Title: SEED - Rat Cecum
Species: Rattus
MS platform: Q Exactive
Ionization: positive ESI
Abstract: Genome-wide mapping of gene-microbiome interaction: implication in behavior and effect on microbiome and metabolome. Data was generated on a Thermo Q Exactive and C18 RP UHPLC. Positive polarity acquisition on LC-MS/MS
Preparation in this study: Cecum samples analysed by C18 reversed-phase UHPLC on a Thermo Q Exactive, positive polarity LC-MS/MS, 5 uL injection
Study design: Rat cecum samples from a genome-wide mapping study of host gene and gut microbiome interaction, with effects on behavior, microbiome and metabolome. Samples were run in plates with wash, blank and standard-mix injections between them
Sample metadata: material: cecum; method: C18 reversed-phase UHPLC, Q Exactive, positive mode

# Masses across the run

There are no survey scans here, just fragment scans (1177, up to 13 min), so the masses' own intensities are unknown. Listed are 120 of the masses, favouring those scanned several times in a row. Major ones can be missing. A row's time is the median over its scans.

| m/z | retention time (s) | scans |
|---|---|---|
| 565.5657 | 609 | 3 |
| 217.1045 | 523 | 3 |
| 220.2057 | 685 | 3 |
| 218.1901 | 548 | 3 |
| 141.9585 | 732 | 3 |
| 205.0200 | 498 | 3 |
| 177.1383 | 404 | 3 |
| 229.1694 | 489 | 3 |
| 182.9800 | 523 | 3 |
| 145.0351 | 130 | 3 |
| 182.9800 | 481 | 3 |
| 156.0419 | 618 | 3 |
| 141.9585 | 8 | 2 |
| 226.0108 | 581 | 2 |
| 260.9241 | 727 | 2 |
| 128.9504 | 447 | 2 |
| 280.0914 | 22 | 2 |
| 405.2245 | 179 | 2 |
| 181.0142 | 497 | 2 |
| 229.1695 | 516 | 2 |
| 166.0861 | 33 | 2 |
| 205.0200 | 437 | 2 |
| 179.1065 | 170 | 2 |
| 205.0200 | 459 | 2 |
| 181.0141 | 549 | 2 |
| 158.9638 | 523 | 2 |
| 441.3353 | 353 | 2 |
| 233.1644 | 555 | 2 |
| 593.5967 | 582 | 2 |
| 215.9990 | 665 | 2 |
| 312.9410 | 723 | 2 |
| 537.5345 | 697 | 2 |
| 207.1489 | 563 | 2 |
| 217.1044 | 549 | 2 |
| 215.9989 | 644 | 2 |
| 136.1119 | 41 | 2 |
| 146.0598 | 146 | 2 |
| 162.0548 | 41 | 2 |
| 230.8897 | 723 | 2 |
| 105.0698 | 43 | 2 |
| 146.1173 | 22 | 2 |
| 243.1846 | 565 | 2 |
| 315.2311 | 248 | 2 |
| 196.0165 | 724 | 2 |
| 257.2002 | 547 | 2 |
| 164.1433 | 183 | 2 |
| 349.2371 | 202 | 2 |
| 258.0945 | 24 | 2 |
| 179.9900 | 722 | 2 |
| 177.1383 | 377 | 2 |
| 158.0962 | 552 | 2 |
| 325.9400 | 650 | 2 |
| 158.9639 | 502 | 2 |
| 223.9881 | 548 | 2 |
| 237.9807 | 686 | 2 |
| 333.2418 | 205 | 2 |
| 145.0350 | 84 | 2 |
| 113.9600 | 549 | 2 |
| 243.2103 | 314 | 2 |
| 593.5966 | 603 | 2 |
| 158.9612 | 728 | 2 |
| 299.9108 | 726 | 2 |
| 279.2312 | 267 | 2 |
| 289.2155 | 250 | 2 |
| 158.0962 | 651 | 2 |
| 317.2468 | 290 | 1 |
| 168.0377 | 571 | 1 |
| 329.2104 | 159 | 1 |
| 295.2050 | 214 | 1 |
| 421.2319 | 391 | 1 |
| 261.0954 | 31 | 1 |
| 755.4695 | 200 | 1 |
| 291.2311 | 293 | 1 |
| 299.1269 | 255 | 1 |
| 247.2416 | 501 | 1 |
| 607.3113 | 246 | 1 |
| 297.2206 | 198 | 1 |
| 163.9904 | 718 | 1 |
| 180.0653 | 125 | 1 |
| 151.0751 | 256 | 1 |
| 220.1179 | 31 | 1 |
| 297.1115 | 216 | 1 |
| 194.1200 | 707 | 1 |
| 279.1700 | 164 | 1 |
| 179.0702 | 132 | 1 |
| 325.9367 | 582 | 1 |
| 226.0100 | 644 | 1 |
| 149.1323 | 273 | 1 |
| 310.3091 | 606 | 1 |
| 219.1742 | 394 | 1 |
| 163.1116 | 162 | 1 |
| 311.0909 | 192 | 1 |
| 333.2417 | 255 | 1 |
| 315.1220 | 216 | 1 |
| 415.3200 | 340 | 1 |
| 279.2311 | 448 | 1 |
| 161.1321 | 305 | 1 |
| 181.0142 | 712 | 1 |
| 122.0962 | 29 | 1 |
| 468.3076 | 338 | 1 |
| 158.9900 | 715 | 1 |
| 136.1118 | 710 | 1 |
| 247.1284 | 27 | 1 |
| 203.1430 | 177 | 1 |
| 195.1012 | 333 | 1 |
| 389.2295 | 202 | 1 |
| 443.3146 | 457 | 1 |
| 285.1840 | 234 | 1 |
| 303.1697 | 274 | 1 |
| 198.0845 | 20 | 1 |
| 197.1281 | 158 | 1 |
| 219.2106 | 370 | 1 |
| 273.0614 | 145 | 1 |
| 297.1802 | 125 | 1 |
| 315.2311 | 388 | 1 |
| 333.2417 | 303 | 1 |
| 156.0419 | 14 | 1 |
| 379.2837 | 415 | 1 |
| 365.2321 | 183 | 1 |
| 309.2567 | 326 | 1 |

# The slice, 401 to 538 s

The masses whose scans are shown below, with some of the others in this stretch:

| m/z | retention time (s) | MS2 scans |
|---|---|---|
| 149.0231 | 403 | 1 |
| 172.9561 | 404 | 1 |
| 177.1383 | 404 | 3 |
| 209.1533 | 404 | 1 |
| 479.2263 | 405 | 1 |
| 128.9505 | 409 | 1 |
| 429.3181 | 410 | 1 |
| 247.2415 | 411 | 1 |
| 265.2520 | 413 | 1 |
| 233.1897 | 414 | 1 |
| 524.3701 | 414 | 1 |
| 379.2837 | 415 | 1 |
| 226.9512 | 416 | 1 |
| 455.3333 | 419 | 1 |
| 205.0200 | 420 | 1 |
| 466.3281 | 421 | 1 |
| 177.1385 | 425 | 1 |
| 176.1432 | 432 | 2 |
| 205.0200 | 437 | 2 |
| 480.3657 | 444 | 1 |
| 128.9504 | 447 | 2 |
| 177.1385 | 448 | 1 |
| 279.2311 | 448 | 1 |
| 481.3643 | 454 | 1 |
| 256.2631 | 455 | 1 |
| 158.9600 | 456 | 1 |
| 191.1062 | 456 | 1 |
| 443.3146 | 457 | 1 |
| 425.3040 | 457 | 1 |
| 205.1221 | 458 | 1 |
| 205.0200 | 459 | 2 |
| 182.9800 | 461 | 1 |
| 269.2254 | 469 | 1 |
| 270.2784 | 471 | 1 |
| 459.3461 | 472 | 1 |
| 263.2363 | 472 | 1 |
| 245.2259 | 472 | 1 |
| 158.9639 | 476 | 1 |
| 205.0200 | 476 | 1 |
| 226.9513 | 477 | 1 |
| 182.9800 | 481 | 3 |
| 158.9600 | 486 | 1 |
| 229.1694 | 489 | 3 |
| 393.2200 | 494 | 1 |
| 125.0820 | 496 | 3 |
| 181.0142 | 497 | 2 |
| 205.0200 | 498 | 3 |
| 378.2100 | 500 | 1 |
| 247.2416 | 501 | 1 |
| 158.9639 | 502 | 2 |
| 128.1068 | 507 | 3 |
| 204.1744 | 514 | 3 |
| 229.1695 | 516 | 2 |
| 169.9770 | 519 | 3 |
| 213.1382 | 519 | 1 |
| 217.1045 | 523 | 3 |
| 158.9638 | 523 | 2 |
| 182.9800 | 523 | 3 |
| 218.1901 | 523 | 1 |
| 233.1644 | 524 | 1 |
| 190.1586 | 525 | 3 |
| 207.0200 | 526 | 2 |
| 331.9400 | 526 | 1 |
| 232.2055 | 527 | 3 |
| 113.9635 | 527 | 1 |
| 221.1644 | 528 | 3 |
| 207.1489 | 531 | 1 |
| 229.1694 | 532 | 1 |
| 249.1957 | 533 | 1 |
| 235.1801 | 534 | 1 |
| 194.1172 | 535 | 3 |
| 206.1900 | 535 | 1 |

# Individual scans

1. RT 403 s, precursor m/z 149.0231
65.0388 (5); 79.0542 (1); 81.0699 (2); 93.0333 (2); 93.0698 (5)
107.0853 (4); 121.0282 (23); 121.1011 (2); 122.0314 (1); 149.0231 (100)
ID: Ion formula C8H5O3+; adduct and structure open.
Assigned peaks: 149.0231 C8H5O3+ (precursor); 121.0282 C7H5O2+; 93.0333 C6H5O+; 65.0388 C5H5+

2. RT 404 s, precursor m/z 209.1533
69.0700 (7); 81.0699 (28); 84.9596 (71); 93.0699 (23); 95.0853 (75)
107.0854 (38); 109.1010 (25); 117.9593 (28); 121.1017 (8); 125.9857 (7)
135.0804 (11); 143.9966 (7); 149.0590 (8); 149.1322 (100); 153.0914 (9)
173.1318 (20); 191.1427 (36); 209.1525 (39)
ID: Ion formula C13H21O2+; adduct and structure open.
Assigned peaks: 209.1525 C13H21O2+ (precursor); 191.1427 C13H19O+; 173.1318 C13H17+; 153.0914 C9H13O2+; 149.1322 C11H17+; 135.0804 C9H11O+; 121.1017 C9H13+; 109.1010 C8H13+; 107.0854 C8H11+; 95.0853 C7H11+; 93.0699 C7H9+; 81.0699 C6H9+; 69.0700 C5H9+

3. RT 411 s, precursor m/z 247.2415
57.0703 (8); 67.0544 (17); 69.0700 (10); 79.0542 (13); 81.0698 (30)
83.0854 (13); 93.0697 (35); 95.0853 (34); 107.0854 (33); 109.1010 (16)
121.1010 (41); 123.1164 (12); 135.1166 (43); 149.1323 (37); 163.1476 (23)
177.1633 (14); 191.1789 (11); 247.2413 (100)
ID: Ion formula C18H31+; adduct and structure open.
Assigned peaks: 247.2413 C18H31+ (precursor); 191.1789 C14H23+; 177.1633 C13H21+; 163.1476 C12H19+; 149.1323 C11H17+; 135.1166 C10H15+; 123.1164 C9H15+; 121.1010 C9H13+; 109.1010 C8H13+; 107.0854 C8H11+; 95.0853 C7H11+; 93.0697 C7H9+; 83.0854 C6H11+; 81.0698 C6H9+; 79.0542 C6H7+; 69.0700 C5H9+; 67.0544 C5H7+; 57.0703 C4H9+

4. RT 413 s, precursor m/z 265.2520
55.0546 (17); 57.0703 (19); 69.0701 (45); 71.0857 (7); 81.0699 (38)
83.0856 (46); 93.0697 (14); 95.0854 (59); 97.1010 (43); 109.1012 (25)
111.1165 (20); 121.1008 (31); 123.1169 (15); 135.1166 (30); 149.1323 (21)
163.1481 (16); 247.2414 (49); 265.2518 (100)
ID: [M+H-H2O]+ of FA 18:1, C18H34O2; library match, given at the level the spectrum supports.
Assigned peaks: 265.2518 C18H33O+ (precursor); 247.2414 C18H31+; 163.1481 C12H19+; 149.1323 C11H17+; 135.1166 C10H15+; 123.1169 C9H15+; 121.1008 C9H13+; 111.1165 C8H15+; 109.1012 C8H13+; 97.1010 C7H13+; 95.0854 C7H11+; 93.0697 C7H9+; 83.0856 C6H11+; 81.0699 C6H9+; 71.0857 C5H11+; 69.0701 C5H9+; 57.0703 C4H9+; 55.0546 C4H7+

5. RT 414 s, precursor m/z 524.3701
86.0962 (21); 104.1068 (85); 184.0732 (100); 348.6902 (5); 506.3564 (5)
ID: Fragments are those of a lysophosphatidylcholine. Mass fits LPC 18:0, C26H54NO7P, as [M+H]+.
Assigned peaks: 184.0732 C5H15NO4P+; 104.1068 C5H14NO+; 86.0962 C5H12N+

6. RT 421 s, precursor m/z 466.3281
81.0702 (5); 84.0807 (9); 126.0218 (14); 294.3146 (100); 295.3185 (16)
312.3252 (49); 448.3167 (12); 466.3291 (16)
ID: C23H49NO6P+; most likely C23H48NO6P as [M+H]+. No structure assigned. Likely class: Glycerophospholipids.
Ranked candidates for C23H48NO6P [M+H]+: CCCCCCCCC=CCCCCCCCCNCCOP(=O)(O)OCC(O)CO (in silico) 0.15; something else 0.85
Assigned peaks: 466.3291 C23H49NO6P+ (precursor); 448.3167 C23H47NO5P+; 312.3252 C20H42NO+; 294.3146 C20H40N+; 84.0807 C5H10N+; 81.0702 C6H9+

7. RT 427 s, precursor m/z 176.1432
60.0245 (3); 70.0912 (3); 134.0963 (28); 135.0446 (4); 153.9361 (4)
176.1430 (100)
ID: Ion formula C12H18N+; adduct and structure open.
Assigned peaks: 176.1430 C12H18N+ (precursor); 134.0963 C9H12N+

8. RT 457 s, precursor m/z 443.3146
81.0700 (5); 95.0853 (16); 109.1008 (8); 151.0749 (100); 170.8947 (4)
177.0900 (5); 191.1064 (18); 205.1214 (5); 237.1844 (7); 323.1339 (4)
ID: Ion formula C28H43O4+; adduct and structure open.
Ranked candidates for C28H42O4 [M+H]+: CC(=CCCC1(C)CCc2c(C)c(O)cc(C)c2O1)CCC=C(C)CCCC(C)C(=O)O 0.14; COc1cc(C)c2c(c1)CCC(C)(CCC=C(C)CCC=C(C)CCCC(C)C(=O)O)O2 0.13; CC(=CCCC1(C)CCc2cc(O)c(C)c(C)c2O1)CCC=C(C)CCCC(C)C(=O)O (in silico) 0.06; something else 0.67
Assigned peaks: 237.1844 C15H25O2+; 205.1214 C13H17O2+; 191.1064 C12H15O2+; 177.0900 C11H13O2+; 151.0749 C9H11O2+; 109.1008 C8H13+; 95.0853 C7H11+; 81.0700 C6H9+

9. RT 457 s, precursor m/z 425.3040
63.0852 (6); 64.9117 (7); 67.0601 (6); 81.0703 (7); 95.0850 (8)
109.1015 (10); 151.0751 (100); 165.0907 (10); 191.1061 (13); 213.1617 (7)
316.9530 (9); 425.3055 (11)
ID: Ion formula C28H41O3+; adduct and structure open.
Assigned peaks: 425.3055 C28H41O3+ (precursor); 191.1061 C12H15O2+; 165.0907 C10H13O2+; 151.0751 C9H11O2+; 109.1015 C8H13+; 95.0850 C7H11+; 81.0703 C6H9+

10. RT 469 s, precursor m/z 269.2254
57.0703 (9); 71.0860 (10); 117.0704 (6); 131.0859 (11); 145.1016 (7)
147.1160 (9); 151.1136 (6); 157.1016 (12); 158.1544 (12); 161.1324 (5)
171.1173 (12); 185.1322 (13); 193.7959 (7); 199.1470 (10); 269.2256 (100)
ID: Ion formula C20H29+; adduct and structure open.
Assigned peaks: 269.2256 C20H29+ (precursor); 199.1470 C15H19+; 185.1322 C14H17+; 171.1173 C13H15+; 161.1324 C12H17+; 157.1016 C12H13+; 147.1160 C11H15+; 145.1016 C11H13+; 131.0859 C10H11+; 117.0704 C9H9+; 71.0860 C5H11+; 57.0703 C4H9+

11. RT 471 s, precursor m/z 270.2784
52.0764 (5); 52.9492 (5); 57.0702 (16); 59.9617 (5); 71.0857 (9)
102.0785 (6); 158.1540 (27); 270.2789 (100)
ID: C17H36NO+; most likely C17H35NO as [M+H]+. No structure assigned.
Ranked candidates for C17H35NO [M+H]+: N,N-bis(2-ethylhexyl)formamide, CCCCC(CC)CN(C=O)CC(CC)CCCC 0.28; N,N-dioctylformamide, CCCCCCCCN(C=O)CCCCCCCC 0.06; N-octylnonanamide, CCCCCCCCNC(=O)CCCCCCCC 0.04; something else 0.62
Assigned peaks: 270.2789 C17H36NO+ (precursor); 158.1540 C9H20NO+; 71.0857 C5H11+; 57.0702 C4H9+

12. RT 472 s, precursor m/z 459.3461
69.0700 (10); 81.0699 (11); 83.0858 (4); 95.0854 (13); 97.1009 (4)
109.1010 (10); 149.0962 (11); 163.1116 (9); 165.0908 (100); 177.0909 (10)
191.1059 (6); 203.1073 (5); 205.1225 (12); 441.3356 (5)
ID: Ion formula C29H47O4+; adduct and structure open.
Assigned peaks: 441.3356 C29H45O3+; 205.1225 C13H17O2+; 203.1073 C13H15O2+; 191.1059 C12H15O2+; 177.0909 C11H13O2+; 165.0908 C10H13O2+; 163.1116 C11H15O+; 149.0962 C10H13O+; 109.1010 C8H13+; 97.1009 C7H13+; 95.0854 C7H11+; 83.0858 C6H11+; 81.0699 C6H9+; 69.0700 C5H9+

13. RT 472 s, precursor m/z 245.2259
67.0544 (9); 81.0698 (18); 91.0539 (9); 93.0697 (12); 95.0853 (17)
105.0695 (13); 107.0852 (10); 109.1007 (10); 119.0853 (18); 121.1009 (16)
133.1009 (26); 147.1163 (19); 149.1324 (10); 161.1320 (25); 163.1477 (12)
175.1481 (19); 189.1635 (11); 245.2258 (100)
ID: Ion formula C18H29+; adduct and structure open.
Assigned peaks: 245.2258 C18H29+ (precursor); 189.1635 C14H21+; 175.1481 C13H19+; 163.1477 C12H19+; 161.1320 C12H17+; 149.1324 C11H17+; 147.1163 C11H15+; 133.1009 C10H13+; 121.1009 C9H13+; 119.0853 C9H11+; 109.1007 C8H13+; 107.0852 C8H11+; 105.0695 C8H9+; 95.0853 C7H11+; 93.0697 C7H9+; 91.0539 C7H7+; 81.0698 C6H9+; 67.0544 C5H7+

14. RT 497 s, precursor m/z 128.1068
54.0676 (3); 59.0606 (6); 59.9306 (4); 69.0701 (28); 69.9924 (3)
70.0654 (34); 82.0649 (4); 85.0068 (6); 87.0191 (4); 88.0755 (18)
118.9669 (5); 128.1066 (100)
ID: Ion formula C7H14NO+; adduct and structure open.
Ranked candidates for C7H13NO [M+H]+: 1-acetylpiperidine, CC(=O)N1CCCCC1 0.13; something else 0.87
Assigned peaks: 128.1066 C7H14NO+ (precursor); 88.0755 C4H10NO+; 82.0649 C5H8N+; 70.0654 C4H8N+; 69.0701 C5H9+

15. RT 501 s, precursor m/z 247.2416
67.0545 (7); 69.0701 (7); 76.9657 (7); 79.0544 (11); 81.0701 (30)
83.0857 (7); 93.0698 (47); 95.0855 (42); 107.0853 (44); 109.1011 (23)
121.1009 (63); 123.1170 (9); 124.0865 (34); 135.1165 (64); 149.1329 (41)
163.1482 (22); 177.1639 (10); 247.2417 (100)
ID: Ion formula C18H31+; adduct and structure open.
Assigned peaks: 247.2417 C18H31+ (precursor); 177.1639 C13H21+; 163.1482 C12H19+; 149.1329 C11H17+; 135.1165 C10H15+; 123.1170 C9H15+; 121.1009 C9H13+; 109.1011 C8H13+; 107.0853 C8H11+; 95.0855 C7H11+; 93.0698 C7H9+; 83.0857 C6H11+; 81.0701 C6H9+; 79.0544 C6H7+; 69.0701 C5H9+; 67.0545 C5H7+

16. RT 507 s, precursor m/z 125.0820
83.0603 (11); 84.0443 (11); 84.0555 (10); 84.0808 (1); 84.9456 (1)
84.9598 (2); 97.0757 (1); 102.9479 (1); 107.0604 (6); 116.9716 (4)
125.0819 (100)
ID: Best ion formula, uncertain: C5H9N4+.

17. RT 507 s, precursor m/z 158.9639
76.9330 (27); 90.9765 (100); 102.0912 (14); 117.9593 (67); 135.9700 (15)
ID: Likely salt cluster ion.

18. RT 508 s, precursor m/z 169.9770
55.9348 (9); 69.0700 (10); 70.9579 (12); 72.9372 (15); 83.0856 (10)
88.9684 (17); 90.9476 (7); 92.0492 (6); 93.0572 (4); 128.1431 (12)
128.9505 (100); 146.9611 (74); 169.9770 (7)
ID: Likely inorganic or metal-containing ion.

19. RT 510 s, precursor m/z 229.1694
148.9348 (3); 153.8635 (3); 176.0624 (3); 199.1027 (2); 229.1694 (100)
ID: Best ion formula, uncertain: C15H21N2+. A better scan would help confirm this.

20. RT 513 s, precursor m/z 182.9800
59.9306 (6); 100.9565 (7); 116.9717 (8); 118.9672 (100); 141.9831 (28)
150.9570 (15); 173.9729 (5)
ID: Likely inorganic or metal-containing ion.

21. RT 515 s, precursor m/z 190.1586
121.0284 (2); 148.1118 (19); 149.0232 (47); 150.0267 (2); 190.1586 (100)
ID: Ion formula C13H20N+; adduct and structure open. A better scan would help confirm this.

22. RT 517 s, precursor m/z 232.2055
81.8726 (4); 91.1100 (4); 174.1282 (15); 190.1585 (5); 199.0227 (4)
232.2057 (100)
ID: C16H26N+; most likely C16H25N as [M+H]+. No structure assigned.
Assigned peaks: 232.2057 C16H26N+ (precursor); 190.1585 C13H20N+; 174.1282 C12H16N+

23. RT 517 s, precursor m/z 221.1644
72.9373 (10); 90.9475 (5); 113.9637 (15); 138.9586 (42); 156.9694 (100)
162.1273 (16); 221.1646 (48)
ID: Likely inorganic or metal-containing ion.

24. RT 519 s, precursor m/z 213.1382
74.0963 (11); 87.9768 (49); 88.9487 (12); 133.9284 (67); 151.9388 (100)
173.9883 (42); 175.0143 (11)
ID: Likely inorganic or metal-containing ion.

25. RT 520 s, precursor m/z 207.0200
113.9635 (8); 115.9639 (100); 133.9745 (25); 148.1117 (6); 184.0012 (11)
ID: Likely inorganic or metal-containing ion. A better scan would help confirm this.

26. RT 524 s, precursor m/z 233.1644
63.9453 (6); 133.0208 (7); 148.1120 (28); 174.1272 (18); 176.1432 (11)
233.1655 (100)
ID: C14H21N2O+; most likely C14H20N2O as [M+H]+. No structure assigned.
Ranked candidates for C14H20N2O [M+H]+: 1-(2,4,6-trimethylphenyl)-1,4-diazepan-2-one, Cc1cc(C)c(N2CCCNCC2=O)c(C)c1 0.11; something else 0.89
Assigned peaks: 233.1655 C14H21N2O+ (precursor); 176.1432 C12H18N+; 174.1272 C12H16N+; 148.1120 C10H14N+

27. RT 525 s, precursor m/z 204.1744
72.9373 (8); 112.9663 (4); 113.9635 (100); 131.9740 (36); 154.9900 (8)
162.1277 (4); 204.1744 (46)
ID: Best ion formula, uncertain: C14H22N+. This spectrum alone may not be enough to confirm it. Much of the strong signal is not assigned to this ion.

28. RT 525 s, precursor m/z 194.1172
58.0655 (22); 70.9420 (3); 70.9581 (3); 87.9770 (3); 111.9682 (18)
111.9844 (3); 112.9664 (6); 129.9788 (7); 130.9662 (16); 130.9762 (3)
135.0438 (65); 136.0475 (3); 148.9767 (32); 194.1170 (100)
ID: C11H16NO2+; most likely C11H16NO2 as [M]+. No structure assigned.
Ranked candidates for C11H16NO2 [M]+: (4-carboxyphenyl)methyl-trimethylazanium, C[N+](C)(C)Cc1ccc(C(=O)O)cc1 0.53; something else 0.47
Assigned peaks: 194.1170 C11H16NO2+ (precursor); 135.0438 C8H7O2+; 58.0655 C3H8N+

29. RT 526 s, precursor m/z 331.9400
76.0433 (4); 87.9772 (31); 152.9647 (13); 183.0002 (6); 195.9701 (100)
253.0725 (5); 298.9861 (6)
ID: Likely inorganic or metal-containing ion.

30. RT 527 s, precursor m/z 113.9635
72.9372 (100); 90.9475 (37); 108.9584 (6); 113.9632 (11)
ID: Reads as iron adduct ion (FeC2H4NO+).

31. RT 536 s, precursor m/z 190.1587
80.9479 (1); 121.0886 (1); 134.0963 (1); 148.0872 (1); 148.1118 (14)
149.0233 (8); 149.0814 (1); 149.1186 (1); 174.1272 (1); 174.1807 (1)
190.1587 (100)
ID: Ion formula C13H20N+; adduct and structure open.
Ranked candidates for C13H19N [M+H]+: 3,3-dimethyl-6-propan-2-yl-1,2-dihydroindole, CC(C)c1ccc2c(c1)NCC2(C)C 0.04; 2-methyl-8-propan-2-yl-1,2,3,4-tetrahydroquinoline, CC1CCc2cccc(C(C)C)c2N1 0.04; 3,3-dimethyl-7-propan-2-yl-1,2-dihydroindole, CC(C)c1cccc2c1NCC2(C)C 0.04; something else 0.88
Assigned peaks: 190.1587 C13H20N+ (precursor); 174.1272 C12H16N+; 148.1118 C10H14N+; 134.0963 C9H12N+

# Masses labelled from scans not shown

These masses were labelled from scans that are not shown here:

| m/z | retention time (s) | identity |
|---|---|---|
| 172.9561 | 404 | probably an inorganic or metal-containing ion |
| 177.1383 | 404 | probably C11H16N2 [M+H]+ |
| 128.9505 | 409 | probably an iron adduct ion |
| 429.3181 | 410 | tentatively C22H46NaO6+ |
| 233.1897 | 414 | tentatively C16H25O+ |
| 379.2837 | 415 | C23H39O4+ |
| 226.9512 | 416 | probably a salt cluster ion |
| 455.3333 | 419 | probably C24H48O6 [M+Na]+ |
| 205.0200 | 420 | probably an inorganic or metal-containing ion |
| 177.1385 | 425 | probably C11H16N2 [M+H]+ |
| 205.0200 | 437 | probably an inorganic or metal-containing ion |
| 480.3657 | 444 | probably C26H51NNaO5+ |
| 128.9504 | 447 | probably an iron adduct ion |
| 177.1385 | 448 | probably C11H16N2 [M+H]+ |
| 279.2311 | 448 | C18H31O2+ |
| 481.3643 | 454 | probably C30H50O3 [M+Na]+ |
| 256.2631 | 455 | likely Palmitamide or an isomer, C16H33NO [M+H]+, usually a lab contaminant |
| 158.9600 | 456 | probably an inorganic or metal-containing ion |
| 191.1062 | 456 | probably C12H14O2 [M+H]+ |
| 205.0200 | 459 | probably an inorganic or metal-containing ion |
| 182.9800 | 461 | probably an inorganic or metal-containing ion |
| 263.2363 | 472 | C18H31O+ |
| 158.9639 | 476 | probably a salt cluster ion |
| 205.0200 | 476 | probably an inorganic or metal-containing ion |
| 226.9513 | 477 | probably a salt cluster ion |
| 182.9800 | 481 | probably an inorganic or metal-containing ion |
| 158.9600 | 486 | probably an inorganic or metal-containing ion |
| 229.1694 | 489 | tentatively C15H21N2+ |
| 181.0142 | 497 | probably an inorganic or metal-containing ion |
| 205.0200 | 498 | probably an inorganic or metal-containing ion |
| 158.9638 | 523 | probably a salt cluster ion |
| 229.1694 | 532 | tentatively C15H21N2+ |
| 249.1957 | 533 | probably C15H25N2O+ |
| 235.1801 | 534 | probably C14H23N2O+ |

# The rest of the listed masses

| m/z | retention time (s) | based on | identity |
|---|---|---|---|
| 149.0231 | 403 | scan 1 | C8H5O3+ |
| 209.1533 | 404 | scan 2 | C13H21O2+ |
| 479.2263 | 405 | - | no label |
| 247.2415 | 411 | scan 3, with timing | probably [M+H-2H2O]+ of the molecule that gives 265.2520 (putatively FA 18:1) |
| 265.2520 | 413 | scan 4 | putatively FA 18:1, C18H34O2 [M+H-H2O]+ |
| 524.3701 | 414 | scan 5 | LPC 18:0, C26H54NO7P [M+H]+ |
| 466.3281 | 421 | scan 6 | probably C23H48NO6P [M+H]+ |
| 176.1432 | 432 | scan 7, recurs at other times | C12H18N+ (perhaps background, or a peak's tail) |
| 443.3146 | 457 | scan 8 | C28H43O4+ |
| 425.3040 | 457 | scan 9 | C28H41O3+ |
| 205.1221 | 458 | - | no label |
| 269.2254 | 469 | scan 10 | C20H29+ |
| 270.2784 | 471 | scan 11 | probably C17H35NO [M+H]+ |
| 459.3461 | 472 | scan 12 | C29H47O4+ |
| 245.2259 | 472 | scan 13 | C18H29+ |
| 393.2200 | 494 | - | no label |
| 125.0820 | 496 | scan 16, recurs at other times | tentatively C5H9N4+ (perhaps background, or a peak's tail) |
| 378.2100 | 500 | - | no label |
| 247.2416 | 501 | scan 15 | C18H31+ |
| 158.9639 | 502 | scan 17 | probably a salt cluster ion |
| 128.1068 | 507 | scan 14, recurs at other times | C7H14NO+ (perhaps background, or a peak's tail) |
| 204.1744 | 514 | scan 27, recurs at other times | tentatively C14H22N+ (the spectrum may be mixed) (perhaps background, or a peak's tail) |
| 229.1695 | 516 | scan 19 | tentatively C15H21N2+ |
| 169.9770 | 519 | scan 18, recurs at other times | probably an inorganic or metal-containing ion (perhaps background, or a peak's tail) |
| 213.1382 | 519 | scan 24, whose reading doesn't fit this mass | no label |
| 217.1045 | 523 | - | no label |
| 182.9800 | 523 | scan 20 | probably an inorganic or metal-containing ion |
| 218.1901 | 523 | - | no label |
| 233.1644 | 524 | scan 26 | probably C14H20N2O [M+H]+ |
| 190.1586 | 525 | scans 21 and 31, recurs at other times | probably C13H20N+ (perhaps background, or a peak's tail) |
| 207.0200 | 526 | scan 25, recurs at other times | probably an inorganic or metal-containing ion (perhaps background, or a peak's tail) |
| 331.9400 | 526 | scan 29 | probably an inorganic or metal-containing ion |
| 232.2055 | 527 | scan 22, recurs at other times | probably C16H25N [M+H]+ (perhaps background, or a peak's tail) |
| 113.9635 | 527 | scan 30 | probably an iron adduct ion |
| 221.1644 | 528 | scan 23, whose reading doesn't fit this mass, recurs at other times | no label (perhaps background, or a peak's tail) |
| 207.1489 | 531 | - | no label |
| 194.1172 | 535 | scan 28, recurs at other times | probably C11H16NO2 [M]+ (perhaps background, or a peak's tail) |
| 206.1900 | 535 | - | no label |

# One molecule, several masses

- At 413 s, 2 masses probably come from one molecule, putatively FA 18:1 (C18H34O2): 265.2520 [M+H-H2O]+ and 247.2415 [M+H-2H2O]+.